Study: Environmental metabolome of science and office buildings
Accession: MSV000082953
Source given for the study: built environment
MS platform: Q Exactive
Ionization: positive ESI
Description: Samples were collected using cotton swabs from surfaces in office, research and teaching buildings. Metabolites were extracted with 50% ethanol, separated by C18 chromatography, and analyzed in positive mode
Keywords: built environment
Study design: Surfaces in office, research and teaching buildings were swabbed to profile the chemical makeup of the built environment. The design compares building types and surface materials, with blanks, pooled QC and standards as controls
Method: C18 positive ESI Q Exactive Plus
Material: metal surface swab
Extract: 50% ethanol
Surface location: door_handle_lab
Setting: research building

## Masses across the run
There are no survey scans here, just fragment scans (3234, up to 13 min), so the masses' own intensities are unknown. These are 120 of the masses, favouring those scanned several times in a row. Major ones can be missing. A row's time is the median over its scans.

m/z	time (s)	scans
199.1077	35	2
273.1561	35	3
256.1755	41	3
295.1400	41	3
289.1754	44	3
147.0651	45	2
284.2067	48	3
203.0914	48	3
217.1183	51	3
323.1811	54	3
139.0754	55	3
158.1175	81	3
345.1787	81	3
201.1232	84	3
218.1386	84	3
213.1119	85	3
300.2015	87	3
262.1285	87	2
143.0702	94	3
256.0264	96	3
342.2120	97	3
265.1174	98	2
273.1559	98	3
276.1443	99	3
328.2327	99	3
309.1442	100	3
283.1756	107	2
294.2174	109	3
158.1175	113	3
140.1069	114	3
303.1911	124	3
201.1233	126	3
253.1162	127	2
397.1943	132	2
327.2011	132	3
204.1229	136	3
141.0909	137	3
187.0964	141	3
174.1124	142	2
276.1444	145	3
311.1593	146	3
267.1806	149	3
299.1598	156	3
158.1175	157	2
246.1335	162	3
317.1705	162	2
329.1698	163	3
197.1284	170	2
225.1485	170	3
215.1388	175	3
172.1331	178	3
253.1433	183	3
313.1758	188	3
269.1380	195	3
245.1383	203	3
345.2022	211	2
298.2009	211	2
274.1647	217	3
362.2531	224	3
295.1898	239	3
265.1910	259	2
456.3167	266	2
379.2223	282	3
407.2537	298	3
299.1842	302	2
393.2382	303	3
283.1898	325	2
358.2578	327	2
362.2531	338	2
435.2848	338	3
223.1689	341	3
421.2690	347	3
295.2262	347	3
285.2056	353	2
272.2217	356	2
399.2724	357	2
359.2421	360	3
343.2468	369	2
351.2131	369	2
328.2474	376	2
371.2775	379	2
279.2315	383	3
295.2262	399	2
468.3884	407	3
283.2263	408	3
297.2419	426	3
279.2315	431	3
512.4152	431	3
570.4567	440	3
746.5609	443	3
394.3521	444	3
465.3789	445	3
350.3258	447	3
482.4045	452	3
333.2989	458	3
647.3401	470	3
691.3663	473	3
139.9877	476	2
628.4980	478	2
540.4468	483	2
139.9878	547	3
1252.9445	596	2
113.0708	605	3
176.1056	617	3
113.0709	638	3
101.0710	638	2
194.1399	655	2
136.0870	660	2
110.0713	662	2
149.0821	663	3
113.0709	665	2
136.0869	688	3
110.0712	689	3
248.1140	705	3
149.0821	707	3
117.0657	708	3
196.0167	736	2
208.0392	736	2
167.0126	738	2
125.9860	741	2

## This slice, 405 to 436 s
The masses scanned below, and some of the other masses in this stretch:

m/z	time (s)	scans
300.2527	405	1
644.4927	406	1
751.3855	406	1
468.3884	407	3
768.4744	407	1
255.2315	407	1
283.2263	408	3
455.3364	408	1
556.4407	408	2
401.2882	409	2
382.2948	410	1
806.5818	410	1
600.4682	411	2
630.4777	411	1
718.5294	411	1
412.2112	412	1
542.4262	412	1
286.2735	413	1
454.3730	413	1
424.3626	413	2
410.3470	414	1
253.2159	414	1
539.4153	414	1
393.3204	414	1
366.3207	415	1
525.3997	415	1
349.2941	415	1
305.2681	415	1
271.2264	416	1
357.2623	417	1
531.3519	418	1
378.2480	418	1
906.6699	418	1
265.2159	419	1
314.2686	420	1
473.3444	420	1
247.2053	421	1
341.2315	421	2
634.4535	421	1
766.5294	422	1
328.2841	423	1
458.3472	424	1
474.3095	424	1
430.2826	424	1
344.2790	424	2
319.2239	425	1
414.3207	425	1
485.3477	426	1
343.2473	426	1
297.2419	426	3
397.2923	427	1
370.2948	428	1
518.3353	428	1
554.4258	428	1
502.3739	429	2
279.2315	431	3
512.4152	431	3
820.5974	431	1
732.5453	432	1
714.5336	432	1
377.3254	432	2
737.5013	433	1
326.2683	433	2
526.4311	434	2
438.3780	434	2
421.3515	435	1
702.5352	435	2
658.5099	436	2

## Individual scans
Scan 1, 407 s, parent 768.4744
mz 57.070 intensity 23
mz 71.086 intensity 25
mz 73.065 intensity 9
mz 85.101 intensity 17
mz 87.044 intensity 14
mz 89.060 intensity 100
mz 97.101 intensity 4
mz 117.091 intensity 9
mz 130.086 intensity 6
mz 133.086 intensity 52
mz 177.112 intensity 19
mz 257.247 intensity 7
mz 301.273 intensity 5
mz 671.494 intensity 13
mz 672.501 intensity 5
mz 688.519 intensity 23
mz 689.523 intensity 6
Best ion formula, uncertain: C34H74NO15S+.
Ranked candidates for C34H70O15S [M+NH4]+: 0.49 CCCCCCCCCCCCOCCOCCOCCOCCOCCOCCOCCOCCOCCOCCOCCOS(=O)(=O)O; 0.51 something else
Annotated peaks: 671.494 C34H71O12+; 301.273 C18H37O3+; 257.247 C16H33O2+; 177.112 C8H17O4+; 133.086 C6H13O3+; 117.091 C6H13O2+; 97.101 C7H13+; 89.060 C4H9O2+; 87.044 C4H7O2+; 85.101 C6H13+; 73.065 C4H9O+; 71.086 C5H11+; 57.070 C4H9+

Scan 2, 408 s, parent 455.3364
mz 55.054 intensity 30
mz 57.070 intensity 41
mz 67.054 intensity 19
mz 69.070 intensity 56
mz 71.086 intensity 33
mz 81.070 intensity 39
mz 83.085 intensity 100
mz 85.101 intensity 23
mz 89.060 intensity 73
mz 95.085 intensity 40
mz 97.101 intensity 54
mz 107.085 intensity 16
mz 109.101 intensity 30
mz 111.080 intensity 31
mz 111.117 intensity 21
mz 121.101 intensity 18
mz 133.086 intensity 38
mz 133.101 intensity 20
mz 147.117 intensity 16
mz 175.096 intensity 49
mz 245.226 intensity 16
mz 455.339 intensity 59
Formula C26H46O6 ([M+H]+), rings plus double bonds: 4. No structure assigned.
Annotated peaks: 455.339 precursor; 245.226 C18H29+; 175.096 C8H15O4+; 147.117 C11H15+; 133.101 C10H13+; 121.101 C9H13+; 111.117 C8H15+; 111.080 C7H11O+; 109.101 C8H13+; 107.085 C8H11+; 97.101 C7H13+; 95.085 C7H11+; 85.101 C6H13+; 83.085 C6H11+; 81.070 C6H9+; 71.086 C5H11+; 69.070 C5H9+; 67.054 C5H7+; 57.070 C4H9+; 55.054 C4H7+

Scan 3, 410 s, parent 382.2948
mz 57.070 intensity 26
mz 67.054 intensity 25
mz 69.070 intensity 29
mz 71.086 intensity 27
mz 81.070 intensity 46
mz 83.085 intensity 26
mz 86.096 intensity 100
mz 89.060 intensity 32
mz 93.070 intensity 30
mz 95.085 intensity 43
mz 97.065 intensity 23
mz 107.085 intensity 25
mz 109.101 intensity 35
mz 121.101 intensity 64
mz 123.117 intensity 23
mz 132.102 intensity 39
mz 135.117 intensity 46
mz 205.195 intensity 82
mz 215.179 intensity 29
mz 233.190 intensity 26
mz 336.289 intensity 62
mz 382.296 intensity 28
Composition C22H40NO4+; not identified further.
Annotated peaks: 382.296 precursor; 336.289 C21H38NO2+; 233.190 C16H25O+; 205.195 C15H25+; 135.117 C10H15+; 132.102 C6H14NO2+; 123.117 C9H15+; 121.101 C9H13+; 109.101 C8H13+; 107.085 C8H11+; 97.065 C6H9O+; 95.085 C7H11+; 93.070 C7H9+; 86.096 C5H12N+; 83.085 C6H11+; 81.070 C6H9+; 71.086 C5H11+; 69.070 C5H9+; 67.054 C5H7+; 57.070 C4H9+

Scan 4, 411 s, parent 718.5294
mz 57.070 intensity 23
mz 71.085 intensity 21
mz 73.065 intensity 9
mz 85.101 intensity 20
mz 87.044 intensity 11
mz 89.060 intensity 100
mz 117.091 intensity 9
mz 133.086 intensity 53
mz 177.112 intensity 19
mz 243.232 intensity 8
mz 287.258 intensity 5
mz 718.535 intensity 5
C35H76NO13+; most likely C35H72O13 as [M+NH4]+. No structure assigned.
Ranked candidates for C35H72O13 [M+NH4]+: 0.48 CCCCCCCCCCCOCCOCCOCCOCCOCCOCCOCCOCCOCCOCCOCCOCCO; 0.52 something else
Annotated peaks: 718.535 precursor; 287.258 C17H35O3+; 243.232 C15H31O2+; 177.112 C8H17O4+; 133.086 C6H13O3+; 117.091 C6H13O2+; 89.060 C4H9O2+; 87.044 C4H7O2+; 85.101 C6H13+; 73.065 C4H9O+; 71.085 C5H11+; 57.070 C4H9+

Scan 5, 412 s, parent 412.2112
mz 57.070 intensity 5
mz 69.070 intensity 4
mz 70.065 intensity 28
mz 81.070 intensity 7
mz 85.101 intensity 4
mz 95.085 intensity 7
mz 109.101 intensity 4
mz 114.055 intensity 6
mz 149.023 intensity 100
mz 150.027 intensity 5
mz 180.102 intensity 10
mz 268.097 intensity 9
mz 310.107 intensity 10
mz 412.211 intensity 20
C24H30NO5+; most likely C24H29NO5 as [M+H]+. No structure assigned.
Annotated peaks: 412.211 precursor; 310.107 C18H16NO4+; 268.097 C16H14NO3+; 180.102 C10H14NO2+; 149.023 C8H5O3+; 114.055 C5H8NO2+; 109.101 C8H13+; 95.085 C7H11+; 85.101 C6H13+; 81.070 C6H9+; 70.065 C4H8N+; 69.070 C5H9+; 57.070 C4H9+

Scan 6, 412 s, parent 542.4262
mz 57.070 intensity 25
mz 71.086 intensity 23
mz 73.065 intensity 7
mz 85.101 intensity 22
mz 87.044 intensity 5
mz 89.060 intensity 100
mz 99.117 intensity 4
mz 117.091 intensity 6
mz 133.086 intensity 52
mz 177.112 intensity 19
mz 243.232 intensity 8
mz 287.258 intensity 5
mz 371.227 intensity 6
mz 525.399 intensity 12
Tentatively CCCCCCCCCCCOCCOCCOCCOCCOCCOCCOCCOCCO or a related isomer (C27H56O9, [M+NH4]+).
Annotated peaks: 525.399 C27H57O9+; 371.227 C16H35O9+; 287.258 C17H35O3+; 243.232 C15H31O2+; 177.112 C8H17O4+; 133.086 C6H13O3+; 117.091 C6H13O2+; 99.117 C7H15+; 89.060 C4H9O2+; 87.044 C4H7O2+; 85.101 C6H13+; 73.065 C4H9O+; 71.086 C5H11+; 57.070 C4H9+

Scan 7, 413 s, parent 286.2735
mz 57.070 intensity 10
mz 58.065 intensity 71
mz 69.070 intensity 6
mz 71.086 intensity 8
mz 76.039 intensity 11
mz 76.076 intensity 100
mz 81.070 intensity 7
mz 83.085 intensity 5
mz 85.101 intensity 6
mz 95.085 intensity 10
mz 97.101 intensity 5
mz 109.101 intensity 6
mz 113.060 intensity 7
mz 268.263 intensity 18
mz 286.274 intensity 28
Tentatively N-(2-hydroxypropyl)tetradecanamide, CCCCCCCCCCCCCC(=O)NCC(C)O or a related isomer (C17H35NO2, [M+H]+).
Annotated peaks: 286.274 precursor; 268.263 C17H34NO+; 113.060 C6H9O2+; 109.101 C8H13+; 97.101 C7H13+; 95.085 C7H11+; 85.101 C6H13+; 83.085 C6H11+; 81.070 C6H9+; 76.076 C3H10NO+; 76.039 C2H6NO2+; 71.086 C5H11+; 69.070 C5H9+; 58.065 C3H8N+; 57.070 C4H9+

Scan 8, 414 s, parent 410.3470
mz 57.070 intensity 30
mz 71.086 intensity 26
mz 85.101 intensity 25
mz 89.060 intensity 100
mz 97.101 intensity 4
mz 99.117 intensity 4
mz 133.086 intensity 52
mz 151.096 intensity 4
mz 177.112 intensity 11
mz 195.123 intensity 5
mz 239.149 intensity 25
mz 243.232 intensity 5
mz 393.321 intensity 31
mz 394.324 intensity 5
Tentatively 2-[2-[2-[2-(2-undecoxyethoxy)ethoxy]ethoxy]ethoxy]ethanol, CCCCCCCCCCCOCCOCCOCCOCCOCCO or a related isomer (C21H44O6, [M+NH4]+).
Annotated peaks: 393.321 C21H45O6+; 239.149 C10H23O6+; 195.123 C8H19O5+; 151.096 C6H15O4+; 99.117 C7H15+; 97.101 C7H13+; 85.101 C6H13+; 71.086 C5H11+; 57.070 C4H9+

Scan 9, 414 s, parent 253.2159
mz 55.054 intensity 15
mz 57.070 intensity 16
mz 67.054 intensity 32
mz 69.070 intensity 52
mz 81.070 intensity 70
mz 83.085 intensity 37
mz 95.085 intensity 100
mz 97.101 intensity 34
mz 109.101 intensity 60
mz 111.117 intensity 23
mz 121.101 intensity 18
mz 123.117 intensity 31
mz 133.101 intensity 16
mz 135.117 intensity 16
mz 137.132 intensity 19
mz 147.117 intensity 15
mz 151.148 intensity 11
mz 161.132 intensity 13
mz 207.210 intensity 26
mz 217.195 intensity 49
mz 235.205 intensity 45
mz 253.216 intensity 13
Composition C16H29O2+; not identified further. Class: Fatty Acyls.
Annotated peaks: 253.216 precursor; 235.205 C16H27O+; 217.195 C16H25+; 207.210 C15H27+; 151.148 C11H19+; 137.132 C10H17+; 135.117 C10H15+; 133.101 C10H13+; 123.117 C9H15+; 121.101 C9H13+; 111.117 C8H15+; 109.101 C8H13+; 97.101 C7H13+; 95.085 C7H11+; 83.085 C6H11+; 81.070 C6H9+; 69.070 C5H9+; 67.054 C5H7+; 57.070 C4H9+; 55.054 C4H7+

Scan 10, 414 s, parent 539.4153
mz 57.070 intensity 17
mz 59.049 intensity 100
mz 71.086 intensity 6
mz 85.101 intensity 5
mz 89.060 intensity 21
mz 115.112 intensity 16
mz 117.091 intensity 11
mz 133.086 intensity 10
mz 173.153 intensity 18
Composition C28H59O9+; not identified further.
Annotated peaks: 173.153 C10H21O2+; 133.086 C6H13O3+; 117.091 C6H13O2+; 115.112 C7H15O+; 89.060 C4H9O2+; 85.101 C6H13+; 71.086 C5H11+; 59.049 C3H7O+; 57.070 C4H9+

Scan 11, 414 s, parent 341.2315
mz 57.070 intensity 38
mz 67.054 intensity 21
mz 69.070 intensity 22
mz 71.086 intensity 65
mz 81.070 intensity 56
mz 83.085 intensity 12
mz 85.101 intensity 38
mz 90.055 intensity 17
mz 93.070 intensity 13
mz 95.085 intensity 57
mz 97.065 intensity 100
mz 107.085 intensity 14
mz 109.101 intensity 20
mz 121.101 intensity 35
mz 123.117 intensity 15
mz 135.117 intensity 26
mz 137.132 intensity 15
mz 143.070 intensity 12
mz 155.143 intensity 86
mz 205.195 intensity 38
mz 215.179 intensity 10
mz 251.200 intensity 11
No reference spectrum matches. No confident formula. By mass alone: 155.143 C10H19O+, 143.070 C7H11O3+, 137.132 C10H17+, 135.117 C10H15+, 123.117 C9H15+, 121.101 C9H13+, 109.101 C8H13+, 107.085 C8H11+, 97.065 C6H9O+, 95.085 C7H11+, 93.070 C7H9+, 90.055 C3H8NO2+, 85.101 C6H13+, 83.085 C6H11+, 81.070 C6H9+, 71.086 C5H11+, 69.070 C5H9+, 67.054 C5H7+, 57.070 C4H9+.

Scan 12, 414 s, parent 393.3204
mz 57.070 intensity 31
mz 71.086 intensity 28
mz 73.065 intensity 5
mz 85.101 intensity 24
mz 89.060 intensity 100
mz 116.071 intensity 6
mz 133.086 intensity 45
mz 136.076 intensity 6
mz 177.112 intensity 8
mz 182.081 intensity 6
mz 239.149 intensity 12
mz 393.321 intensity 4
Appears at about the same time as scan 8, and together they fit one molecule, C21H44O6, as [M+NH4]+ there and [M+H]+ here. The ion is then C21H45O6+.
Annotated peaks: 393.321 precursor; 239.149 C10H23O6+; 85.101 C6H13+; 73.065 C4H9O+; 71.086 C5H11+; 57.070 C4H9+

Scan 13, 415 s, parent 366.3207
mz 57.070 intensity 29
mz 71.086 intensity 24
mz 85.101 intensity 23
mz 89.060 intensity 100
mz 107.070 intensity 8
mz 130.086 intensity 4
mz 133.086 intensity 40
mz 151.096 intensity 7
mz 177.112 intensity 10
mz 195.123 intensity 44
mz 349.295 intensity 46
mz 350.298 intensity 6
C19H44NO5+; most likely C19H40O5 as [M+NH4]+. No structure assigned.
Ranked candidates for C19H40O5 [M+NH4]+: 0.50 2-[2-[2-(2-undecoxyethoxy)ethoxy]ethoxy]ethanol, CCCCCCCCCCCOCCOCCOCCOCCO; 0.04 2-[2-[2-[2-(9-methyldecoxy)ethoxy]ethoxy]ethoxy]ethanol, CC(C)CCCCCCCCOCCOCCOCCOCCO; 0.46 something else
Annotated peaks: 349.295 C19H41O5+; 195.123 C8H19O5+; 151.096 C6H15O4+; 107.070 C4H11O3+; 85.101 C6H13+; 71.086 C5H11+; 57.070 C4H9+

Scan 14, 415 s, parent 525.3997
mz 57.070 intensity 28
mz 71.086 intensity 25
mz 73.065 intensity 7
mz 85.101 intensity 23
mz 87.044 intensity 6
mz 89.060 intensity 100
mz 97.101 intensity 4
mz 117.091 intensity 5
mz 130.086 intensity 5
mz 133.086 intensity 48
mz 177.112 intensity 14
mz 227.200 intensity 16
Appears at about the same time as scan 6, and the two masses fit one molecule, C27H56O9, as [M+NH4]+ there and [M+H]+ here. That would make the ion C27H57O9+.
Annotated peaks: 227.200 C14H27O2+; 177.112 C8H17O4+; 133.086 C6H13O3+; 117.091 C6H13O2+; 97.101 C7H13+; 89.060 C4H9O2+; 87.044 C4H7O2+; 85.101 C6H13+; 73.065 C4H9O+; 71.086 C5H11+; 57.070 C4H9+

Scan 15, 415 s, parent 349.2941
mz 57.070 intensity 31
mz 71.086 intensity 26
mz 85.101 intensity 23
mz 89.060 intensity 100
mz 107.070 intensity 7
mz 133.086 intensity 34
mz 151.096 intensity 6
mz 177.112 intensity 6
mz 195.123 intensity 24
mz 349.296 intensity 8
Comes out with scan 13, and together they fit one molecule, C19H40O5, as [M+NH4]+ there and [M+H]+ here. So this ion is probably C19H41O5+.
Annotated peaks: 349.296 precursor; 195.123 C8H19O5+; 151.096 C6H15O4+; 107.070 C4H11O3+; 85.101 C6H13+; 71.086 C5H11+; 57.070 C4H9+

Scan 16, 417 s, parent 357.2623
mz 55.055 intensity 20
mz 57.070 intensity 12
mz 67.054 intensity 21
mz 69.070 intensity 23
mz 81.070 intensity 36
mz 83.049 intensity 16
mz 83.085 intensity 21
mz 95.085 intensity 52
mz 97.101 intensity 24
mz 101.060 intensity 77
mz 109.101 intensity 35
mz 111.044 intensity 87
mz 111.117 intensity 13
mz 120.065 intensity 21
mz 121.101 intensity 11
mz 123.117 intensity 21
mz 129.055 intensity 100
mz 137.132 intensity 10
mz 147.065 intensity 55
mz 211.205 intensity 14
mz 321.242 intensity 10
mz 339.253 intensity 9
Best ion formula, uncertain: C20H37O5+.
Annotated peaks: 339.253 C20H35O4+; 321.242 C20H33O3+; 211.205 C14H27O+; 147.065 C6H11O4+; 137.132 C10H17+; 129.055 C6H9O3+; 123.117 C9H15+; 121.101 C9H13+; 111.117 C8H15+; 111.044 C6H7O2+; 109.101 C8H13+; 101.060 C5H9O2+; 97.101 C7H13+; 95.085 C7H11+; 83.085 C6H11+; 83.049 C5H7O+; 81.070 C6H9+; 69.070 C5H9+; 67.054 C5H7+; 57.070 C4H9+; 55.055 C4H7+

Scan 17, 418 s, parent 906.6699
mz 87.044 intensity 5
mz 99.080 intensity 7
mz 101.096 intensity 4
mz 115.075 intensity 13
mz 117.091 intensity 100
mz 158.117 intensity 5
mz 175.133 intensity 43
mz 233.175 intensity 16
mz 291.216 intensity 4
[M+NH4]+ of C45H92O16, probably CC(O)COC(C)COC(C)COC(C)COC(C)COC(C)COC(C)COC(C)COC(C)COC(C)COC(C)COC(C)COC(C)COC(C)COC(C)CO. Class: Organooxygen compounds.
Ranked candidates for C45H92O16 [M+NH4]+: 0.77 CC(O)COC(C)COC(C)COC(C)COC(C)COC(C)COC(C)COC(C)COC(C)COC(C)COC(C)COC(C)COC(C)COC(C)COC(C)CO; 0.23 something else
Annotated peaks: 291.216 C15H31O5+; 233.175 C12H25O4+; 175.133 C9H19O3+; 158.117 C8H16NO2+; 117.091 C6H13O2+; 115.075 C6H11O2+; 101.096 C6H13O+; 99.080 C6H11O+; 87.044 C4H7O2+

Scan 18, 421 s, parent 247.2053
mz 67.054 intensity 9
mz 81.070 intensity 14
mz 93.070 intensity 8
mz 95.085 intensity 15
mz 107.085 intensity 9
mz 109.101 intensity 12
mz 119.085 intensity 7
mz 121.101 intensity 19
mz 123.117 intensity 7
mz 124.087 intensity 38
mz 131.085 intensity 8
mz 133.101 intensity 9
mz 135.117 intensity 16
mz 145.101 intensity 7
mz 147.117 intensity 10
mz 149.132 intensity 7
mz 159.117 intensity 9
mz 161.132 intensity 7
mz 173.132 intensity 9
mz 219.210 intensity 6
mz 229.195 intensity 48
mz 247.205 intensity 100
Composition C17H27O+; not identified further. May be an in-source fragment.
Annotated peaks: 247.205 precursor; 229.195 C17H25+; 219.210 C16H27+; 173.132 C13H17+; 161.132 C12H17+; 159.117 C12H15+; 149.132 C11H17+; 147.117 C11H15+; 145.101 C11H13+; 135.117 C10H15+; 133.101 C10H13+; 131.085 C10H11+; 123.117 C9H15+; 121.101 C9H13+; 119.085 C9H11+; 109.101 C8H13+; 107.085 C8H11+; 95.085 C7H11+; 93.070 C7H9+; 81.070 C6H9+; 67.054 C5H7+

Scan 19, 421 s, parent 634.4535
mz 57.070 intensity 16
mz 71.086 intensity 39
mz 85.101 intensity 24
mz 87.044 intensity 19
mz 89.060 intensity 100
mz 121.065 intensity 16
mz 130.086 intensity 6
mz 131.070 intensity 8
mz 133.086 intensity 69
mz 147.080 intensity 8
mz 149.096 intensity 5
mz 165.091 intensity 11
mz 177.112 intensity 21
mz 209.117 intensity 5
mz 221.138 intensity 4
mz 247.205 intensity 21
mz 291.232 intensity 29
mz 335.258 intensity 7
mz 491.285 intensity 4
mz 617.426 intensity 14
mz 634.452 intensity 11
Composition C33H64NO10+; not identified further.
Annotated peaks: 634.452 precursor; 617.426 C33H61O10+; 491.285 C24H43O10+; 335.258 C21H35O3+; 291.232 C19H31O2+; 247.205 C17H27O+; 221.138 C10H21O5+; 209.117 C12H17O3+; 177.112 C8H17O4+; 165.091 C10H13O2+; 149.096 C10H13O+; 147.080 C10H11O+; 133.086 C6H13O3+; 131.070 C6H11O3+; 121.065 C8H9O+; 89.060 C4H9O2+; 87.044 C4H7O2+; 85.101 C6H13+; 71.086 C5H11+; 57.070 C4H9+

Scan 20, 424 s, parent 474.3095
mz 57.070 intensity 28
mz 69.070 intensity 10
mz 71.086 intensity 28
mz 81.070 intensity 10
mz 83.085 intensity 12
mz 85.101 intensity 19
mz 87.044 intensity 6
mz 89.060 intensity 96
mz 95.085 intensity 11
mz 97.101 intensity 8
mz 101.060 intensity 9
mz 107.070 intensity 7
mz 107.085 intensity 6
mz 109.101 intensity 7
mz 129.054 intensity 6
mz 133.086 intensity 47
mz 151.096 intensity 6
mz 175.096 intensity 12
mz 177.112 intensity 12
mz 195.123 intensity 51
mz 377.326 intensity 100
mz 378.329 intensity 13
C21H48NO8S+; most likely C21H44O8S as [M+NH4]+. No structure assigned.
Ranked candidates for C21H44O8S [M+NH4]+: 0.43 CCCCCCCCCCCCCOCCOCCOCCOCCOS(=O)(=O)O; 0.57 something else
Annotated peaks: 377.326 C21H45O5+; 195.123 C8H19O5+; 177.112 C8H17O4+; 175.096 C8H15O4+; 151.096 C6H15O4+; 133.086 C6H13O3+; 129.054 C6H9O3+; 109.101 C8H13+; 107.085 C8H11+; 107.070 C4H11O3+; 101.060 C5H9O2+; 97.101 C7H13+; 95.085 C7H11+; 89.060 C4H9O2+; 87.044 C4H7O2+; 85.101 C6H13+; 83.085 C6H11+; 81.070 C6H9+; 71.086 C5H11+; 69.070 C5H9+; 57.070 C4H9+

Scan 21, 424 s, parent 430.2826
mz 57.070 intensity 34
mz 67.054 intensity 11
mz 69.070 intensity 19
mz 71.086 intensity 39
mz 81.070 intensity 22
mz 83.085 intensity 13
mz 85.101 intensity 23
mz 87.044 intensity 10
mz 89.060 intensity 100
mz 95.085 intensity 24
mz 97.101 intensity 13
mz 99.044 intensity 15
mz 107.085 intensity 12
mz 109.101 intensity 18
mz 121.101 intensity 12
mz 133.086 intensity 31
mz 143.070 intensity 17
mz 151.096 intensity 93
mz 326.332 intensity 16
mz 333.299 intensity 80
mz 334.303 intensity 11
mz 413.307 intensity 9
Best ion formula, uncertain: C19H44NO7S+.
Ranked candidates for C19H40O7S [M+NH4]+: 0.32 2-[2-(2-tridecoxyethoxy)ethoxy]ethyl hydrogen sulfate, CCCCCCCCCCCCCOCCOCCOCCOS(=O)(=O)O; 0.68 something else
Annotated peaks: 333.299 C19H41O4+; 151.096 C6H15O4+; 143.070 C7H11O3+; 133.086 C6H13O3+; 121.101 C9H13+; 109.101 C8H13+; 107.085 C8H11+; 99.044 C5H7O2+; 97.101 C7H13+; 95.085 C7H11+; 89.060 C4H9O2+; 87.044 C4H7O2+; 85.101 C6H13+; 83.085 C6H11+; 81.070 C6H9+; 71.086 C5H11+; 69.070 C5H9+; 67.054 C5H7+; 57.070 C4H9+

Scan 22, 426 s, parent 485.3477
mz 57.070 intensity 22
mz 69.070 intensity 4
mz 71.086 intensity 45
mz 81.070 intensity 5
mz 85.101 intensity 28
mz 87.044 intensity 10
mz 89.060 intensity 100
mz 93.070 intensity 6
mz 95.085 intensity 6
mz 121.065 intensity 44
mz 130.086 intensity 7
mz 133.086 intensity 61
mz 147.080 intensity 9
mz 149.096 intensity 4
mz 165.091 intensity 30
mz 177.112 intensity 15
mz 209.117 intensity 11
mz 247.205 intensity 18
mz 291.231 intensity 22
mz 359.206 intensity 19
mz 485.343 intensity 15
Tentatively CCCCCCCCCc1ccc(OCCOCCOCCOCCOCCOCCO)cc1 or a related isomer (C27H48O7, [M+H]+). Class: Phenol ethers.
Ranked candidates for C27H48O7 [M+H]+: 0.32 CCCCCCCCCc1ccc(OCCOCCOCCOCCOCCOCCO)cc1; 0.12 CCCCCCC(C)(C)c1ccc(OCCOCCOCCOCCOCCOCCO)cc1; 0.04 CCC(C)CCC(CC)c1ccc(OCCOCCOCCOCCOCCOCCO)cc1; 0.52 something else
Annotated peaks: 485.343 precursor; 359.206 C18H31O7+; 291.231 C19H31O2+; 247.205 C17H27O+; 209.117 C12H17O3+; 165.091 C10H13O2+; 149.096 C10H13O+; 147.080 C10H11O+; 121.065 C8H9O+; 95.085 C7H11+; 93.070 C7H9+; 87.044 C4H7O2+; 85.101 C6H13+; 81.070 C6H9+; 71.086 C5H11+; 69.070 C5H9+; 57.070 C4H9+

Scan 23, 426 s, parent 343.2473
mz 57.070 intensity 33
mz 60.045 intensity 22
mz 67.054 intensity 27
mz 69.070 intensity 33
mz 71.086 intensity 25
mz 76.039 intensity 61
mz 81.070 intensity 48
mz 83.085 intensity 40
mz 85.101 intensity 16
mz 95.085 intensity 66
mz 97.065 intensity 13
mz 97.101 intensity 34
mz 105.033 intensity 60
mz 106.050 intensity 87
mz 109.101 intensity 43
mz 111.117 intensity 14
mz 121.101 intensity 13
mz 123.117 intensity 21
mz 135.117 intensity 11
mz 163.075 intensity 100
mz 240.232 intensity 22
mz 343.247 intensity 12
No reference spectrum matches. No confident formula. By mass alone: 135.117 C10H15+, 123.117 C9H15+, 121.101 C9H13+, 111.117 C8H15+, 109.101 C8H13+, 106.050 C3H8NO3+, 97.101 C7H13+, 97.065 C6H9O+, 95.085 C7H11+, 85.101 C6H13+, 83.085 C6H11+, 81.070 C6H9+, 76.039 C2H6NO2+, 71.086 C5H11+, 69.070 C5H9+, 67.054 C5H7+, 60.045 C2H6NO+, 57.070 C4H9+.

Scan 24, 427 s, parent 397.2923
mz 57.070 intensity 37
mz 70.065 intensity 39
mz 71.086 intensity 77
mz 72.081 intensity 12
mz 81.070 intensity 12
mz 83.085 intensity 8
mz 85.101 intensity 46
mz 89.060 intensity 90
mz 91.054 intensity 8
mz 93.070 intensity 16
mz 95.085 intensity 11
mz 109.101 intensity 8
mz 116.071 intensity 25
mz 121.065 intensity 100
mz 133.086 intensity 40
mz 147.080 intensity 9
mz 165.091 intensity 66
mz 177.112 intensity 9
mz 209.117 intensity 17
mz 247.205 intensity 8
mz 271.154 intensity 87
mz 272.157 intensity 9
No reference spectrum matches. No confident formula. By mass alone: 133.086 C6H13O3+, 121.065 C8H9O+, 116.071 C5H10NO2+, 109.101 C8H13+, 95.085 C7H11+, 93.070 C7H9+, 91.054 C7H7+, 89.060 C4H9O2+, 85.101 C6H13+, 83.085 C6H11+, 81.070 C6H9+, 72.081 C4H10N+, 71.086 C5H11+, 70.065 C4H8N+, 57.070 C4H9+.

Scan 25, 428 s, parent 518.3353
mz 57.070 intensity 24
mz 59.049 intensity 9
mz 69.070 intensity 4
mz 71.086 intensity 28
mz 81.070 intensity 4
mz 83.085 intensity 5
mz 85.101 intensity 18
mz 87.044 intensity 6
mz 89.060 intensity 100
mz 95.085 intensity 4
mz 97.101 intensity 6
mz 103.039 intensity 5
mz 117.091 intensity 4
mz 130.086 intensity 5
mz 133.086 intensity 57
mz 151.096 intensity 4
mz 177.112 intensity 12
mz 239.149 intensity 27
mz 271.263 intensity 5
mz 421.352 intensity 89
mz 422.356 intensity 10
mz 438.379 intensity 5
Tentatively CCCCCCCCCCCCCOCCOCCOCCOCCOCCOS(=O)(=O)O or a related isomer (C23H48O9S, [M+NH4]+).
Annotated peaks: 421.352 C23H49O6+; 271.263 C17H35O2+; 239.149 C10H23O6+; 177.112 C8H17O4+; 151.096 C6H15O4+; 133.086 C6H13O3+; 117.091 C6H13O2+; 103.039 C4H7O3+; 97.101 C7H13+; 95.085 C7H11+; 89.060 C4H9O2+; 87.044 C4H7O2+; 85.101 C6H13+; 83.085 C6H11+; 81.070 C6H9+; 71.086 C5H11+; 69.070 C5H9+; 59.049 C3H7O+; 57.070 C4H9+

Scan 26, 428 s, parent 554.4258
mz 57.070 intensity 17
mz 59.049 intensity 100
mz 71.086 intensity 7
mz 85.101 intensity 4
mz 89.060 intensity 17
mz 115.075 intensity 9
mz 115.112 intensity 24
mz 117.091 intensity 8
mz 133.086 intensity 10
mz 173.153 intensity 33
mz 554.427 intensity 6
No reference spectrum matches. Tentative formulas, best first: C28H60NO9+, score 0.81. If right, neutral C28H56O9, [M+NH4]+. If C28H60NO9+: fragment formulas: 173.153 C10H21O2+, 133.086 C6H13O3+, 117.091 C6H13O2+, 115.112 C7H15O+, 115.075 C6H11O2+, 89.060 C4H9O2+, 85.101 C6H13+, 71.086 C5H11+, 59.049 C3H7O+, 57.070 C4H9+.

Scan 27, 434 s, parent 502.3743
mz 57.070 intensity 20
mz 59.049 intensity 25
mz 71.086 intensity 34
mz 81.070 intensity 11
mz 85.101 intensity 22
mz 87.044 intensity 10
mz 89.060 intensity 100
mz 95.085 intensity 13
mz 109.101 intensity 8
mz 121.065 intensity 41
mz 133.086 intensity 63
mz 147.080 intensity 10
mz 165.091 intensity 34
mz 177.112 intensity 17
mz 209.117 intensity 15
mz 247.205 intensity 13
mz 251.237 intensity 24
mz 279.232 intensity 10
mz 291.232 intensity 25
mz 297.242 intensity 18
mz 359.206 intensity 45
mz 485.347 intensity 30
Comes out with scan 22, and the two masses fit one molecule, C27H48O7, as [M+H]+ there and [M+NH4]+ here. Tentatively CCCCCCCCCc1ccc(OCCOCCOCCOCCOCCOCCO)cc1 or a related isomer (C27H48O7, [M+NH4]+).
Ranked candidates for C27H48O7 [M+NH4]+: 0.19 CCCCCCCCCc1ccc(OCCOCCOCCOCCOCCOCCO)cc1; 0.06 CCCCCCC(C)(C)c1ccc(OCCOCCOCCOCCOCCOCCO)cc1; 0.03 CCCCCCCCCc1ccccc1OCCOCCOCCOCCOCCOCCO; 0.72 something else
Annotated peaks: 485.347 C27H49O7+; 359.206 C18H31O7+; 297.242 C18H33O3+; 279.232 C18H31O2+; 251.237 C17H31O+; 247.205 C17H27O+; 209.117 C12H17O3+; 165.091 C10H13O2+; 147.080 C10H11O+; 121.065 C8H9O+; 109.101 C8H13+; 95.085 C7H11+; 87.044 C4H7O2+; 85.101 C6H13+; 81.070 C6H9+; 71.086 C5H11+; 59.049 C3H7O+; 57.070 C4H9+

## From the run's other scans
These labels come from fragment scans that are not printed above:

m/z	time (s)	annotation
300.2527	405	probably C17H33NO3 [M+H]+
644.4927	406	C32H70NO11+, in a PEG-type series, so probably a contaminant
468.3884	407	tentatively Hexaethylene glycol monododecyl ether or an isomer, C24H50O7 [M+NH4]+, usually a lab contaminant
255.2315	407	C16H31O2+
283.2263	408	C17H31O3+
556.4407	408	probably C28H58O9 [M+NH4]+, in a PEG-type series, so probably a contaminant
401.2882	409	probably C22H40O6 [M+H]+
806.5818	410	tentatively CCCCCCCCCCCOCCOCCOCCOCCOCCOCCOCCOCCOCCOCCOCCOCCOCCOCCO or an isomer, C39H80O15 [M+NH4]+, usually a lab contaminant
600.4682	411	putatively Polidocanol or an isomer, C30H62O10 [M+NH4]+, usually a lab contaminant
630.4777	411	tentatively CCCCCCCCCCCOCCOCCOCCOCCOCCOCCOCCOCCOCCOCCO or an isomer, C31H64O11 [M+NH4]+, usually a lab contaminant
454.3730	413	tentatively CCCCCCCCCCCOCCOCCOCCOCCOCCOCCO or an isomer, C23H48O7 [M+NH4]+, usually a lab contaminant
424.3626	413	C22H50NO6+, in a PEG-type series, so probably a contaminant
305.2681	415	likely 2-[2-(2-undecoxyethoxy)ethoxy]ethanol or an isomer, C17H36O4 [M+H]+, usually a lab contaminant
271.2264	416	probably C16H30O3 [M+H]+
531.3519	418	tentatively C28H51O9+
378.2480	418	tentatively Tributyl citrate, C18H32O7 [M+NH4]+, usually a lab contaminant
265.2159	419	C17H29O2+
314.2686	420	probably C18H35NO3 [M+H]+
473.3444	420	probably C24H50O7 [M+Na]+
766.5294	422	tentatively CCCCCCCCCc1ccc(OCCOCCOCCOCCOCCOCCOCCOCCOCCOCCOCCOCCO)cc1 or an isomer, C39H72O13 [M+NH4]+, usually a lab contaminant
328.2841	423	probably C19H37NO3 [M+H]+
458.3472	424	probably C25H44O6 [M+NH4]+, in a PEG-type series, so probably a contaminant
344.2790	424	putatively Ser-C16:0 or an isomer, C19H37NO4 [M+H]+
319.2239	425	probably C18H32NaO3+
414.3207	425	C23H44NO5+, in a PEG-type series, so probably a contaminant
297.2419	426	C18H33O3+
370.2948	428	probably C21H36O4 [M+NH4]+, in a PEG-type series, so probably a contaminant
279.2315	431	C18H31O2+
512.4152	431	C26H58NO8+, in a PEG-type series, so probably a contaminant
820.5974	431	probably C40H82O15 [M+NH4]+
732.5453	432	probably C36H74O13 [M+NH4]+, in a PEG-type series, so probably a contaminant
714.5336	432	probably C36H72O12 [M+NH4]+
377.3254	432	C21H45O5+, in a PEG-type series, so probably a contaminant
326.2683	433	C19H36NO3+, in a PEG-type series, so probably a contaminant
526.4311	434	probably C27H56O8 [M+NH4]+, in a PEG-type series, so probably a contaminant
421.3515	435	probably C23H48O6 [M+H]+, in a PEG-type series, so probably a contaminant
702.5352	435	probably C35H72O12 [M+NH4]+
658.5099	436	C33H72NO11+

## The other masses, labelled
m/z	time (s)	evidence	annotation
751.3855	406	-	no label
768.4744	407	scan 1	tentatively C34H74NO15S+
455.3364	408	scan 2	probably C26H46O6 [M+H]+
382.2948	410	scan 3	C22H40NO4+
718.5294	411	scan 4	probably C35H72O13 [M+NH4]+
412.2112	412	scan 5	probably C24H29NO5 [M+H]+
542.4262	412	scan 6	tentatively CCCCCCCCCCCOCCOCCOCCOCCOCCOCCOCCOCCO or an isomer, C27H56O9 [M+NH4]+, usually a lab contaminant
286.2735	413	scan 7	tentatively N-(2-hydroxypropyl)tetradecanamide or an isomer, C17H35NO2 [M+H]+, usually a lab contaminant
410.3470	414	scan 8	tentatively 2-[2-[2-[2-(2-undecoxyethoxy)ethoxy]ethoxy]ethoxy]ethanol or an isomer, C21H44O6 [M+NH4]+, usually a lab contaminant
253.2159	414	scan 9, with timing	probably [M+H-H2O]+ of the molecule that gives 271.2264 (C16H30O3)
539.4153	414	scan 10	C28H59O9+, in a PEG-type series, so probably a contaminant
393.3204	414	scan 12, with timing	probably [M+H]+ of the molecule that gives 410.3470 (C21H44O6), usually a lab contaminant
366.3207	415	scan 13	probably C19H40O5 [M+NH4]+
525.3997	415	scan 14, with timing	probably [M+H]+ of the molecule that gives 542.4262 (tentatively CCCCCCCCCCCOCCOCCOCCOCCOCCOCCOCCOCCO or an isomer), usually a lab contaminant
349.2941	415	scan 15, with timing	probably [M+H]+ of the molecule that gives 366.3207 (C19H40O5)
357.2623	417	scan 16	tentatively C20H37O5+
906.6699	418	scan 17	likely CC(O)COC(C)COC(C)COC(C)COC(C)COC(C)COC(C)COC(C)COC(C)COC(C)COC(C)COC(C)COC(C)COC(C)COC(C)CO, C45H92O16 [M+NH4]+, usually a lab contaminant
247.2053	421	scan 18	C17H27O+
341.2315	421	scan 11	no label
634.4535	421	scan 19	C33H64NO10+, in a PEG-type series, so probably a contaminant
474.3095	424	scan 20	probably C21H44O8S [M+NH4]+
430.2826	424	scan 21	tentatively C19H44NO7S+
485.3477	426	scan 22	tentatively CCCCCCCCCc1ccc(OCCOCCOCCOCCOCCOCCO)cc1 or an isomer, C27H48O7 [M+H]+, usually a lab contaminant
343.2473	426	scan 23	no label
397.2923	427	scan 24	no label
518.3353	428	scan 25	tentatively CCCCCCCCCCCCCOCCOCCOCCOCCOCCOS(=O)(=O)O or an isomer, C23H48O9S [M+NH4]+, usually a lab contaminant
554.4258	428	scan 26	no label
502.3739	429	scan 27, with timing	probably [M+NH4]+ of the molecule that gives 485.3477 (tentatively CCCCCCCCCc1ccc(OCCOCCOCCOCCOCCOCCO)cc1 or an isomer), usually a lab contaminant
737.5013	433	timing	probably [M+Na]+ of the molecule that gives 732.5453 (C36H74O13), in a PEG-type series, so probably a contaminant
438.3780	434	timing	probably [M+NH4]+ of the molecule that gives 421.3515 (C23H48O6), in a PEG-type series, so probably a contaminant

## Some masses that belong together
- At 412 s, 2 masses probably come from one molecule, tentatively CCCCCCCCCCCOCCOCCOCCOCCOCCOCCOCCOCCO or an isomer (C27H56O9), usually a lab contaminant: 542.4262 [M+NH4]+ and 525.3997 [M+H]+.
- At 414 s, 2 masses probably come from one molecule, tentatively 2-[2-[2-[2-(2-undecoxyethoxy)ethoxy]ethoxy]ethoxy]ethanol or an isomer (C21H44O6), usually a lab contaminant: 410.3470 [M+NH4]+ and 393.3204 [M+H]+.
- At 415 s, 2 masses probably come from one molecule, C19H40O5: 366.3207 [M+NH4]+ and 349.2941 [M+H]+.
- At 416 s, 2 masses probably come from one molecule, C16H30O3: 271.2264 [M+H]+ and 253.2159 [M+H-H2O]+.
- At 426 s, 2 masses probably come from one molecule, tentatively CCCCCCCCCc1ccc(OCCOCCOCCOCCOCCOCCO)cc1 or an isomer (C27H48O7), usually a lab contaminant: 485.3477 [M+H]+ and 502.3739 [M+NH4]+.
- At 432 s, 2 masses probably come from one molecule, C36H74O13, in a PEG-type series, so probably a contaminant: 732.5453 [M+NH4]+ and 737.5013 [M+Na]+.
- At 435 s, 2 masses probably come from one molecule, C23H48O6, in a PEG-type series, so probably a contaminant: 421.3515 [M+H]+ and 438.3780 [M+NH4]+.